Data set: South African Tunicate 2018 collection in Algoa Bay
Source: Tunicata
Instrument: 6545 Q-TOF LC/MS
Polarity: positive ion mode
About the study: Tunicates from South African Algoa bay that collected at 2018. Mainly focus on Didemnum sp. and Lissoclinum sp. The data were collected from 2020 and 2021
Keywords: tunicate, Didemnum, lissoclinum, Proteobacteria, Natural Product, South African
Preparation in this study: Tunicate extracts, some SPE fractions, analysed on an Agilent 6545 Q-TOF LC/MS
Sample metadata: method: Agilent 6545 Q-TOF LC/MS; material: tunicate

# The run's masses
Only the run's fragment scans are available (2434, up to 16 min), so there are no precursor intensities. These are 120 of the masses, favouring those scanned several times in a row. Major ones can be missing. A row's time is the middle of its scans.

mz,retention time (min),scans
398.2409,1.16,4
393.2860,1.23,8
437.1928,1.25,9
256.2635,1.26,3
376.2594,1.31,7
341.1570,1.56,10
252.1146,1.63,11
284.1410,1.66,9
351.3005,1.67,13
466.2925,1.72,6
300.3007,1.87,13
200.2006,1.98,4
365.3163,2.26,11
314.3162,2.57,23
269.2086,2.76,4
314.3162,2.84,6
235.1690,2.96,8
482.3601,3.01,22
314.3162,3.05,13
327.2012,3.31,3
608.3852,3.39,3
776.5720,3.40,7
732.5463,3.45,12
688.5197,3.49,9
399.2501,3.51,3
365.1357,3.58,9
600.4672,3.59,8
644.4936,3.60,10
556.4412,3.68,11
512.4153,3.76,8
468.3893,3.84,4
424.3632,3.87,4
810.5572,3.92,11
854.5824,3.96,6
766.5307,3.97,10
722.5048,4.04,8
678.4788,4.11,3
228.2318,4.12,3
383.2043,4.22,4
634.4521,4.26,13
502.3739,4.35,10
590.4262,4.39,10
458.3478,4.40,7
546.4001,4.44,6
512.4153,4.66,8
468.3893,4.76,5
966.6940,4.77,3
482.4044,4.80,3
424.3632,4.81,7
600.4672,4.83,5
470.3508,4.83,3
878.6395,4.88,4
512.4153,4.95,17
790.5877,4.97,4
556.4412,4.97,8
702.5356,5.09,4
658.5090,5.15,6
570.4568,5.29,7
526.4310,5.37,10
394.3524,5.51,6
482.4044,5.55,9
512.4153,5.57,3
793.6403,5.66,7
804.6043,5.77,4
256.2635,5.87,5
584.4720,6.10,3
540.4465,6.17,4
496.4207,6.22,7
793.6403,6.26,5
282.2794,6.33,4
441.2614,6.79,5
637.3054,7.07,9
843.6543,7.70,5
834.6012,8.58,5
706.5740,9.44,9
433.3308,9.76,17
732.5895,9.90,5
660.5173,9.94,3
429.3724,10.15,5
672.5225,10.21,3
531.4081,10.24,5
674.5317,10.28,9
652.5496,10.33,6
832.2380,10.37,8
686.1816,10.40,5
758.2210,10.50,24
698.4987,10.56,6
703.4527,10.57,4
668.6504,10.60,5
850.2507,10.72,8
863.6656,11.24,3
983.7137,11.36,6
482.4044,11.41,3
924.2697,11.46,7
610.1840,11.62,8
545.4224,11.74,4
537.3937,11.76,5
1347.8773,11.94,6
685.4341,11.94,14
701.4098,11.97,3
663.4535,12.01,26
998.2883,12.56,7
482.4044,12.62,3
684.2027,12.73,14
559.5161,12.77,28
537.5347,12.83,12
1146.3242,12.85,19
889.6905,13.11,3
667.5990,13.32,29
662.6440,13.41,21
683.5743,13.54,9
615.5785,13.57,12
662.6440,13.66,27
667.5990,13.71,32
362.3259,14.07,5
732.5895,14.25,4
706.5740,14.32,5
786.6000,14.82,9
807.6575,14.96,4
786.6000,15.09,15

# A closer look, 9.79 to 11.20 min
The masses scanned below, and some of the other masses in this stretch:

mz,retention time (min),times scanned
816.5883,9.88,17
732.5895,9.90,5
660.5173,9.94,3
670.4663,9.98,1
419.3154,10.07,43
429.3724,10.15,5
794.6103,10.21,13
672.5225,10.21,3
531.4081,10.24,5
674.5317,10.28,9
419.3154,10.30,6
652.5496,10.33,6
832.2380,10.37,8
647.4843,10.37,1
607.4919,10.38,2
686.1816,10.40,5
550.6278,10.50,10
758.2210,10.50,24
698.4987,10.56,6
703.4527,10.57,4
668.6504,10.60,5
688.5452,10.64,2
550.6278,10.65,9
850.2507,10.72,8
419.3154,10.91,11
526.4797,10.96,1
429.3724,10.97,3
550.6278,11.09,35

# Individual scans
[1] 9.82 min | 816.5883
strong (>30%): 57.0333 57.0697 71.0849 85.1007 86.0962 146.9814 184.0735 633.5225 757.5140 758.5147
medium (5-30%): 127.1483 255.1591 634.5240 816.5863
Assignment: Neutral losses: C3H9N to 757.5140. Small ions: 127.1483 C9H19+, 86.0962 C5H12N+, 85.1007 C6H13+, 71.0849 C5H11+, 57.0697 C4H9+, 57.0333 C3H5O+.

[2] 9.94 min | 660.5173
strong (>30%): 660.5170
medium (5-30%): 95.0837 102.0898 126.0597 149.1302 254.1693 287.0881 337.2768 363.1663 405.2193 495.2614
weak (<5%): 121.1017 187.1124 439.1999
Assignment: Best ion formula, uncertain: C38H71NNaO6+. This ion alone may not settle the call.

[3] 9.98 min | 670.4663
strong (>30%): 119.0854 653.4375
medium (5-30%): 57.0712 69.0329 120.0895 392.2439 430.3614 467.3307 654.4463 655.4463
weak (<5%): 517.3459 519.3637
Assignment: Best ion formula, uncertain: C40H64NO7+.
Peak assignments:
655.4463 C39H61NO7+•
654.4463 C40H62O7+•
653.4375 C40H61O7+ (loss of NH3)
392.2439 C22H34NO5+
119.0854 C9H11+
69.0329 C4H5O+

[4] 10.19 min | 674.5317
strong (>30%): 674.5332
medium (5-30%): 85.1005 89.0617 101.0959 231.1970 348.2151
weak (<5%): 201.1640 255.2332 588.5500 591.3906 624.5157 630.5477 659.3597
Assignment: Best ion formula, uncertain: C39H73NNaO6+. This ion alone may not settle the call.
Peak assignments:
674.5332 C39H73NNaO6+ (precursor)
624.5157 C35H71NNaO6+ (loss of C4H2)
588.5500 C39H72O3+•
231.1970 C16H25N+•
201.1640 C15H21+
101.0959 C6H13O+
85.1005 C6H13+

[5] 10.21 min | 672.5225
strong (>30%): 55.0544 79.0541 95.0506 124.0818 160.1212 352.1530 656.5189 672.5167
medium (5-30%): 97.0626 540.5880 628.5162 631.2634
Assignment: Small ions: 79.0541 C6H7+, 55.0544 C4H7+.

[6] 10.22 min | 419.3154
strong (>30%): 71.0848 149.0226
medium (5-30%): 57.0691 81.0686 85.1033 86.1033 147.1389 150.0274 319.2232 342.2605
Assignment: Tentatively Diisononyl phthalate, CC(C)CCCCCCOC(=O)c1ccccc1C(=O)OCCCCCCC(C)C or a related isomer (C26H42O4, [M+H]+). Likely class: Benzene and substituted derivatives. A better scan would help confirm this.
Peak assignments:
149.0226 C8H5O3+
71.0848 C5H11+
57.0691 C4H9+
Candidates for C26H42O4 [M+H]+, with the chance of each:
Diisononyl phthalate, CC(C)CCCCCCOC(=O)c1ccccc1C(=O)OCCCCCCC(C)C 0.34
Bis(3,5,5-trimethylhexyl) phthalate, CC(CCOC(=O)c1ccccc1C(=O)OCCC(C)CC(C)(C)C)CC(C)(C)C 0.08
CC(C)CCCCCCCOC(=O)c1ccccc1C(=O)OCCCCCC(C)C 0.06
Dinonyl phthalate, CCCCCCCCCOC(=O)c1ccccc1C(=O)OCCCCCCCCC 0.03
bis(2,6-dimethylheptyl) benzene-1,2-dicarboxylate, CC(C)CCCC(C)COC(=O)c1ccccc1C(=O)OCC(C)CCCC(C)C 0.03
not listed 0.46

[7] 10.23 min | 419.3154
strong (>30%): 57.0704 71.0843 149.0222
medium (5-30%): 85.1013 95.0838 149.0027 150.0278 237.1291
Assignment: Composition C26H43O4+; not identified further. A better scan would help confirm this.

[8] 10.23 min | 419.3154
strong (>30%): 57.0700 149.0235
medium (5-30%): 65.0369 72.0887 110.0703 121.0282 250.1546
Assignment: Likely formula C26H42O4 ([M+H]+, ion C26H43O4+). Likely class: Benzene and substituted derivatives.
Peak assignments:
149.0235 C8H5O3+
121.0282 C7H5O2+
57.0700 C4H9+
Candidates for C26H42O4 [M+H]+, with the chance of each:
Diisononyl phthalate, CC(C)CCCCCCOC(=O)c1ccccc1C(=O)OCCCCCCC(C)C 0.25
Bis(3,5,5-trimethylhexyl) phthalate, CC(CCOC(=O)c1ccccc1C(=O)OCCC(C)CC(C)(C)C)CC(C)(C)C 0.09
CC(C)CCCCCCCCOC(=O)c1ccccc1C(=O)OCCCCC(C)C 0.09
CC(C)CCCCCCCOC(=O)c1ccccc1C(=O)OCCCCCC(C)C 0.07
Octyl decyl phthalate, CCCCCCCCCCOC(=O)c1ccccc1C(=O)OCCCCCCCC 0.05
not listed 0.45

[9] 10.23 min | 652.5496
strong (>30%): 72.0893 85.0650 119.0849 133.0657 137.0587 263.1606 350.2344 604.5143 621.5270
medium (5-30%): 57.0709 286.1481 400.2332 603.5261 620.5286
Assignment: Best ion formula, uncertain: C39H74NO6+. A better scan would help confirm this.

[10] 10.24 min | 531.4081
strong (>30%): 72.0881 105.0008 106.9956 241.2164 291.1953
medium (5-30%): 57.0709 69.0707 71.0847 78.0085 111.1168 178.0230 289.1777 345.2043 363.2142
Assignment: Tentatively CCCCCCCCCCCCOC(=O)CCSCCC(=O)OCCCCCCC(O)CCCCC or a related isomer (C30H58O5S, [M+H]+).
Peak assignments:
291.1953 C18H27O3+
241.2164 C15H29O2+
111.1168 C8H15+
105.0008 C3H5O2S+
71.0847 C5H11+
69.0707 C5H9+

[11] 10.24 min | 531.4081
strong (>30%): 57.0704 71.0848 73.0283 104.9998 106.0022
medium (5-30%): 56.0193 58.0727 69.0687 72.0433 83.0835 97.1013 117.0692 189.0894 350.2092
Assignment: Likely formula C30H58O5S ([M+H]+, ion C30H59O5S+).
Peak assignments:
117.0692 C9H9+
104.9998 C3H5O2S+
97.1013 C7H13+
73.0283 C3H5O2+
71.0848 C5H11+
57.0704 C4H9+
Candidates for C30H58O5S [M+H]+, with the chance of each:
Didodecyl 3,3'-sulphinylbispropionate, CCCCCCCCCCCCOC(=O)CC[S+]([O-])CCC(=O)OCCCCCCCCCCCC 0.46
not listed 0.54

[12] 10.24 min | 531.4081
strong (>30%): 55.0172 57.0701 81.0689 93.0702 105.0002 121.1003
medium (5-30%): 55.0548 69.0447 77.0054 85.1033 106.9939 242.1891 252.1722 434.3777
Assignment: [M+H]+ of C30H58O5S; probably Didodecyl 3,3'-sulphinylbispropionate, CCCCCCCCCCCCOC(=O)CC[S+]([O-])CCC(=O)OCCCCCCCCCCCC or a near isomer.
Peak assignments:
252.1722 C15H24O3+•
121.1003 C9H13+
105.0002 C3H5O2S+
93.0702 C7H9+
81.0689 C6H9+
77.0054 C2H5OS+
57.0701 C4H9+
55.0548 C4H7+
55.0172 C3H3O+

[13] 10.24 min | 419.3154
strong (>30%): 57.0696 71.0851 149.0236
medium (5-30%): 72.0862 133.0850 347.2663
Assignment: Ranked ion formulas (unconfirmed): C26H43O4+ 0.88. Top candidate: [M+H]+ of C26H42O4. If C26H43O4+: peaks explained: 149.0236 C8H5O3+, 71.0851 C5H11+, 57.0696 C4H9+.

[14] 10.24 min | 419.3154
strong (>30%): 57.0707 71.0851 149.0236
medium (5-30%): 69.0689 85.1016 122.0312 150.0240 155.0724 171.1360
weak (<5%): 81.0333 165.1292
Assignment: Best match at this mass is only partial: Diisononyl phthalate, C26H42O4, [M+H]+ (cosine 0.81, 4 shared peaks). Ranked ion formulas (unconfirmed): C26H43O4+ 0.86. If C26H43O4+: peaks explained: 149.0236 C8H5O3+, 85.1016 C6H13+, 81.0333 C5H5O+, 71.0851 C5H11+, 69.0689 C5H9+, 57.0707 C4H9+.

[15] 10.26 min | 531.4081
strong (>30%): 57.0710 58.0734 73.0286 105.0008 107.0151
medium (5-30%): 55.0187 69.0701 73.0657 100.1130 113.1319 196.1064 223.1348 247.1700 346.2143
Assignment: Likely formula C30H58O5S ([M+H]+, ion C30H59O5S+).
Peak assignments:
247.1700 C16H23O2+
223.1348 C10H23O3S+
113.1319 C8H17+
105.0008 C3H5O2S+
73.0657 C4H9O+
73.0286 C3H5O2+
69.0701 C5H9+
55.0187 C3H3O+
Candidates for C30H58O5S [M+H]+, with the chance of each:
Didodecyl 3,3'-sulphinylbispropionate, CCCCCCCCCCCCOC(=O)CC[S+]([O-])CCC(=O)OCCCCCCCCCCCC 0.46
CCCCCCCCCCCCOC(=O)CCSCCC(OCCCCCCCCCCCC)=[O+][O-] 0.04
not listed 0.50

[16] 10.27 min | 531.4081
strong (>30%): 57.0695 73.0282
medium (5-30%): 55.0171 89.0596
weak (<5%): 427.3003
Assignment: Tentatively Didodecyl 3,3'-sulphinylbispropionate, CCCCCCCCCCCCOC(=O)CC[S+]([O-])CCC(=O)OCCCCCCCCCCCC or a related isomer (C30H58O5S, [M+H]+).
Peak assignments:
73.0282 C3H5O2+
57.0695 C4H9+
55.0171 C3H3O+

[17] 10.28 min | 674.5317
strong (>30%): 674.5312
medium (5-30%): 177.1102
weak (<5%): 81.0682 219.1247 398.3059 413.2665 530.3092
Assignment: Composition C39H73NNaO6+; not identified further. This ion alone may not settle the call.

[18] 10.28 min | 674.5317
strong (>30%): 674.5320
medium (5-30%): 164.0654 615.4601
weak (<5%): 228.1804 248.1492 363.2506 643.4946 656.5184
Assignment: Composition C39H73NNaO6+; not identified further. This ion alone may not settle the call.

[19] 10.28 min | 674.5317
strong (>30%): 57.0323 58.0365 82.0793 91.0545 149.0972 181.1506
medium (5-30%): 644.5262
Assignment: Best ion formula, uncertain: C39H73NNaO6+. This ion alone may not settle the call.

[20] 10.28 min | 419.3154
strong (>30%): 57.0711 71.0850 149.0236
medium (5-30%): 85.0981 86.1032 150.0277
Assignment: Tentatively Diisononyl phthalate, CC(C)CCCCCCOC(=O)c1ccccc1C(=O)OCCCCCCC(C)C or a related isomer (C26H42O4, [M+H]+). Likely class: Benzene and substituted derivatives. A better scan would help confirm this.
Peak assignments:
149.0236 C8H5O3+
71.0850 C5H11+
Candidates for C26H42O4 [M+H]+, with the chance of each:
Diisononyl phthalate, CC(C)CCCCCCOC(=O)c1ccccc1C(=O)OCCCCCCC(C)C 0.34
Bis(3,5,5-trimethylhexyl) phthalate, CC(CCOC(=O)c1ccccc1C(=O)OCCC(C)CC(C)(C)C)CC(C)(C)C 0.08
CC(C)CCCCCCCOC(=O)c1ccccc1C(=O)OCCCCCC(C)C 0.06
Dinonyl phthalate, CCCCCCCCCOC(=O)c1ccccc1C(=O)OCCCCCCCCC 0.03
bis(2,6-dimethylheptyl) benzene-1,2-dicarboxylate, CC(C)CCCC(C)COC(=O)c1ccccc1C(=O)OCC(C)CCCC(C)C 0.03
not listed 0.46

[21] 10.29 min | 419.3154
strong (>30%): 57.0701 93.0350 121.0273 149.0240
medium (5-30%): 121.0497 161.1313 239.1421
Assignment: Likely formula C26H42O4 ([M+H]+, ion C26H43O4+). Likely class: Benzene and substituted derivatives. A better scan would help confirm this.
Peak assignments:
149.0240 C8H5O3+
121.0497 C4H9O4+
121.0273 C7H5O2+
57.0701 C4H9+

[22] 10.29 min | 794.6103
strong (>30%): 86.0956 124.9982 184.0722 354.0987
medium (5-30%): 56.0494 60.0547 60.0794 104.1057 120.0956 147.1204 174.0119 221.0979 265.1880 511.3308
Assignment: Composition C46H85NO7P+; not identified further. A better scan would help confirm this.

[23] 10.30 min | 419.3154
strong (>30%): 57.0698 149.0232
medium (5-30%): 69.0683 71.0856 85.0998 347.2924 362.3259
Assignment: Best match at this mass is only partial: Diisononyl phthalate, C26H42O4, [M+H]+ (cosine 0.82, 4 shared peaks). Ranked ion formulas (unconfirmed): C26H43O4+ 0.58. Top candidate: [M+H]+ of C26H42O4. If C26H43O4+: assigned product ions: 347.2924 C23H39O2+, 149.0232 C8H5O3+, 71.0856 C5H11+, 57.0698 C4H9+.

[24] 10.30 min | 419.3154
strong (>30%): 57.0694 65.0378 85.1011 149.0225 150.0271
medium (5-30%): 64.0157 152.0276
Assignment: Likely formula C26H42O4 ([M+H]+, ion C26H43O4+). Likely class: Benzene and substituted derivatives.
Peak assignments:
149.0225 C8H5O3+
85.1011 C6H13+
65.0378 C5H5+
57.0694 C4H9+
Candidates for C26H42O4 [M+H]+, with the chance of each:
Octyl decyl phthalate, CCCCCCCCCCOC(=O)c1ccccc1C(=O)OCCCCCCCC 0.08
Dinonyl phthalate, CCCCCCCCCOC(=O)c1ccccc1C(=O)OCCCCCCCCC 0.07
Diisononyl phthalate, CC(C)CCCCCCOC(=O)c1ccccc1C(=O)OCCCCCCC(C)C 0.05
bis(2-ethylheptyl) benzene-1,2-dicarboxylate, CCCCCC(CC)COC(=O)c1ccccc1C(=O)OCC(CC)CCCCC 0.03
not listed 0.77

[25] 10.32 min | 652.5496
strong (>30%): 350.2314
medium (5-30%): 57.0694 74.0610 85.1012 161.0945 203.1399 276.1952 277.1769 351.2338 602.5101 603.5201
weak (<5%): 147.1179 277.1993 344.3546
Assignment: Best ion formula, uncertain: C39H74NO6+. A better scan would help confirm this.
Peak assignments:
350.2314 C20H32NO4+
276.1952 C17H26NO2+
85.1012 C6H13+
57.0694 C4H9+

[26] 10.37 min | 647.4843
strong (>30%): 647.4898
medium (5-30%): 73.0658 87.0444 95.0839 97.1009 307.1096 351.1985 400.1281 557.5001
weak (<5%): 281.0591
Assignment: Small ions: 97.1009 C7H13+, 87.0444 C4H7O2+.

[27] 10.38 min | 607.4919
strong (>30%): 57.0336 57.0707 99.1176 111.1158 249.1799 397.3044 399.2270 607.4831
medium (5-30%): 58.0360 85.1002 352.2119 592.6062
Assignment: Small ions: 99.1176 C7H15+, 57.0707 C4H9+, 57.0336 C3H5O+.

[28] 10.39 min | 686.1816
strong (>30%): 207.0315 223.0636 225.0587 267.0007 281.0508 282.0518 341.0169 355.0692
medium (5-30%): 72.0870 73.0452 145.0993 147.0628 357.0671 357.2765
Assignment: Not annotated.

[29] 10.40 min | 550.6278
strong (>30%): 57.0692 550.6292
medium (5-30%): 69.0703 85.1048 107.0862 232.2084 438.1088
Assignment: Composition C38H80N+; not identified further. Likely class: Organonitrogen compounds.
Peak assignments:
550.6292 C38H80N+ (precursor)
69.0703 C5H9+
57.0692 C4H9+

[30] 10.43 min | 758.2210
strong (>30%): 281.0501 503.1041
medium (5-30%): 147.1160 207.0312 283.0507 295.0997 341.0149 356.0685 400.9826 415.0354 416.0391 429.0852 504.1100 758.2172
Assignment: Likely siloxane background ion. A better scan would help confirm this.

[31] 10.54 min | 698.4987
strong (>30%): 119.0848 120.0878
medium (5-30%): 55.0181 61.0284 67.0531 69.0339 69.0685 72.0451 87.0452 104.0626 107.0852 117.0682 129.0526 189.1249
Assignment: Best ion formula, uncertain: C42H68NO7+. A better scan would help confirm this.
Peak assignments:
119.0848 C9H11+
107.0852 C8H11+
104.0626 C8H8+•
69.0339 C4H5O+
61.0284 C2H5O2+
55.0181 C3H3O+

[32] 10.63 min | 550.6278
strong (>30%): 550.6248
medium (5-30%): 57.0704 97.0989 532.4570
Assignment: Composition C38H80N+; not identified further.
Peak assignments:
550.6248 C38H80N+ (precursor)
57.0704 C4H9+

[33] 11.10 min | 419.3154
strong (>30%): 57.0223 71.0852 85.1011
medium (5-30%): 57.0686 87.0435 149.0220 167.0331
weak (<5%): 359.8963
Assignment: Likely formula C26H42O4 ([M+H]+, ion C26H43O4+). Likely class: Benzene and substituted derivatives.
Peak assignments:
167.0331 C8H7O4+
87.0435 C4H7O2+
85.1011 C6H13+
71.0852 C5H11+

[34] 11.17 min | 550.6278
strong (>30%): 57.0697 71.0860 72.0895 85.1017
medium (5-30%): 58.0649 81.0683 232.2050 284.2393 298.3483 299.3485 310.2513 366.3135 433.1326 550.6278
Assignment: Composition C38H80N+; not identified further. Likely class: Organonitrogen compounds.
Peak assignments:
550.6278 C38H80N+ (precursor)
298.3483 C20H44N+
85.1017 C6H13+
71.0860 C5H11+
58.0649 C3H8N+
57.0697 C4H9+

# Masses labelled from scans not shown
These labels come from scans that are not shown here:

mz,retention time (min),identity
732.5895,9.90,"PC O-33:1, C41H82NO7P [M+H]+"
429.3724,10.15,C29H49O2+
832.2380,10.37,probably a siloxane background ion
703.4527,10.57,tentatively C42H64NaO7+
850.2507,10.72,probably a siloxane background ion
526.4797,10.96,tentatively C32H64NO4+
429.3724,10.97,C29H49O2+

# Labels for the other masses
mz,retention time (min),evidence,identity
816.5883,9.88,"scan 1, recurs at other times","unknown (perhaps background, or a peak's tail)"
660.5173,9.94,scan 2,tentatively C38H71NNaO6+
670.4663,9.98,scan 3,tentatively C40H64NO7+
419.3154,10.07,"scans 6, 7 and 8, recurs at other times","tentatively Diisononyl phthalate or an isomer, C26H42O4 [M+H]+, usually a lab contaminant (perhaps background, or a peak's tail)"
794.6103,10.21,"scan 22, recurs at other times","probably C46H85NO7P+ (perhaps background, or a peak's tail)"
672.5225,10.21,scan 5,unknown
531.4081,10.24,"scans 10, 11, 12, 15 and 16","likely Didodecyl 3,3'-sulphinylbispropionate or an isomer, C30H58O5S [M+H]+, usually a lab contaminant"
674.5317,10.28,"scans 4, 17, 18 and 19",tentatively C39H73NNaO6+
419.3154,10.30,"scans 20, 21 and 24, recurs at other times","tentatively Diisononyl phthalate or an isomer, C26H42O4 [M+H]+, usually a lab contaminant (perhaps background, or a peak's tail)"
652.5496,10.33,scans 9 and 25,tentatively C39H74NO6+
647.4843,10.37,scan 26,unknown
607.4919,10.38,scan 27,unknown
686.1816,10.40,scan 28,unknown
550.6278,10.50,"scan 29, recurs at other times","C38H80N+ (perhaps background, or a peak's tail)"
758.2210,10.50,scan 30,probably a siloxane background ion
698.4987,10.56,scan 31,tentatively C42H68NO7+
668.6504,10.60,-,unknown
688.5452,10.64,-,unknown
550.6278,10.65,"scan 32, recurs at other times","C38H80N+ (perhaps background, or a peak's tail)"
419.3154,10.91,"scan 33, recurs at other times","probably C26H42O4 [M+H]+ (perhaps background, or a peak's tail)"
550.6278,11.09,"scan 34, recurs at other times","C38H80N+ (perhaps background, or a peak's tail)"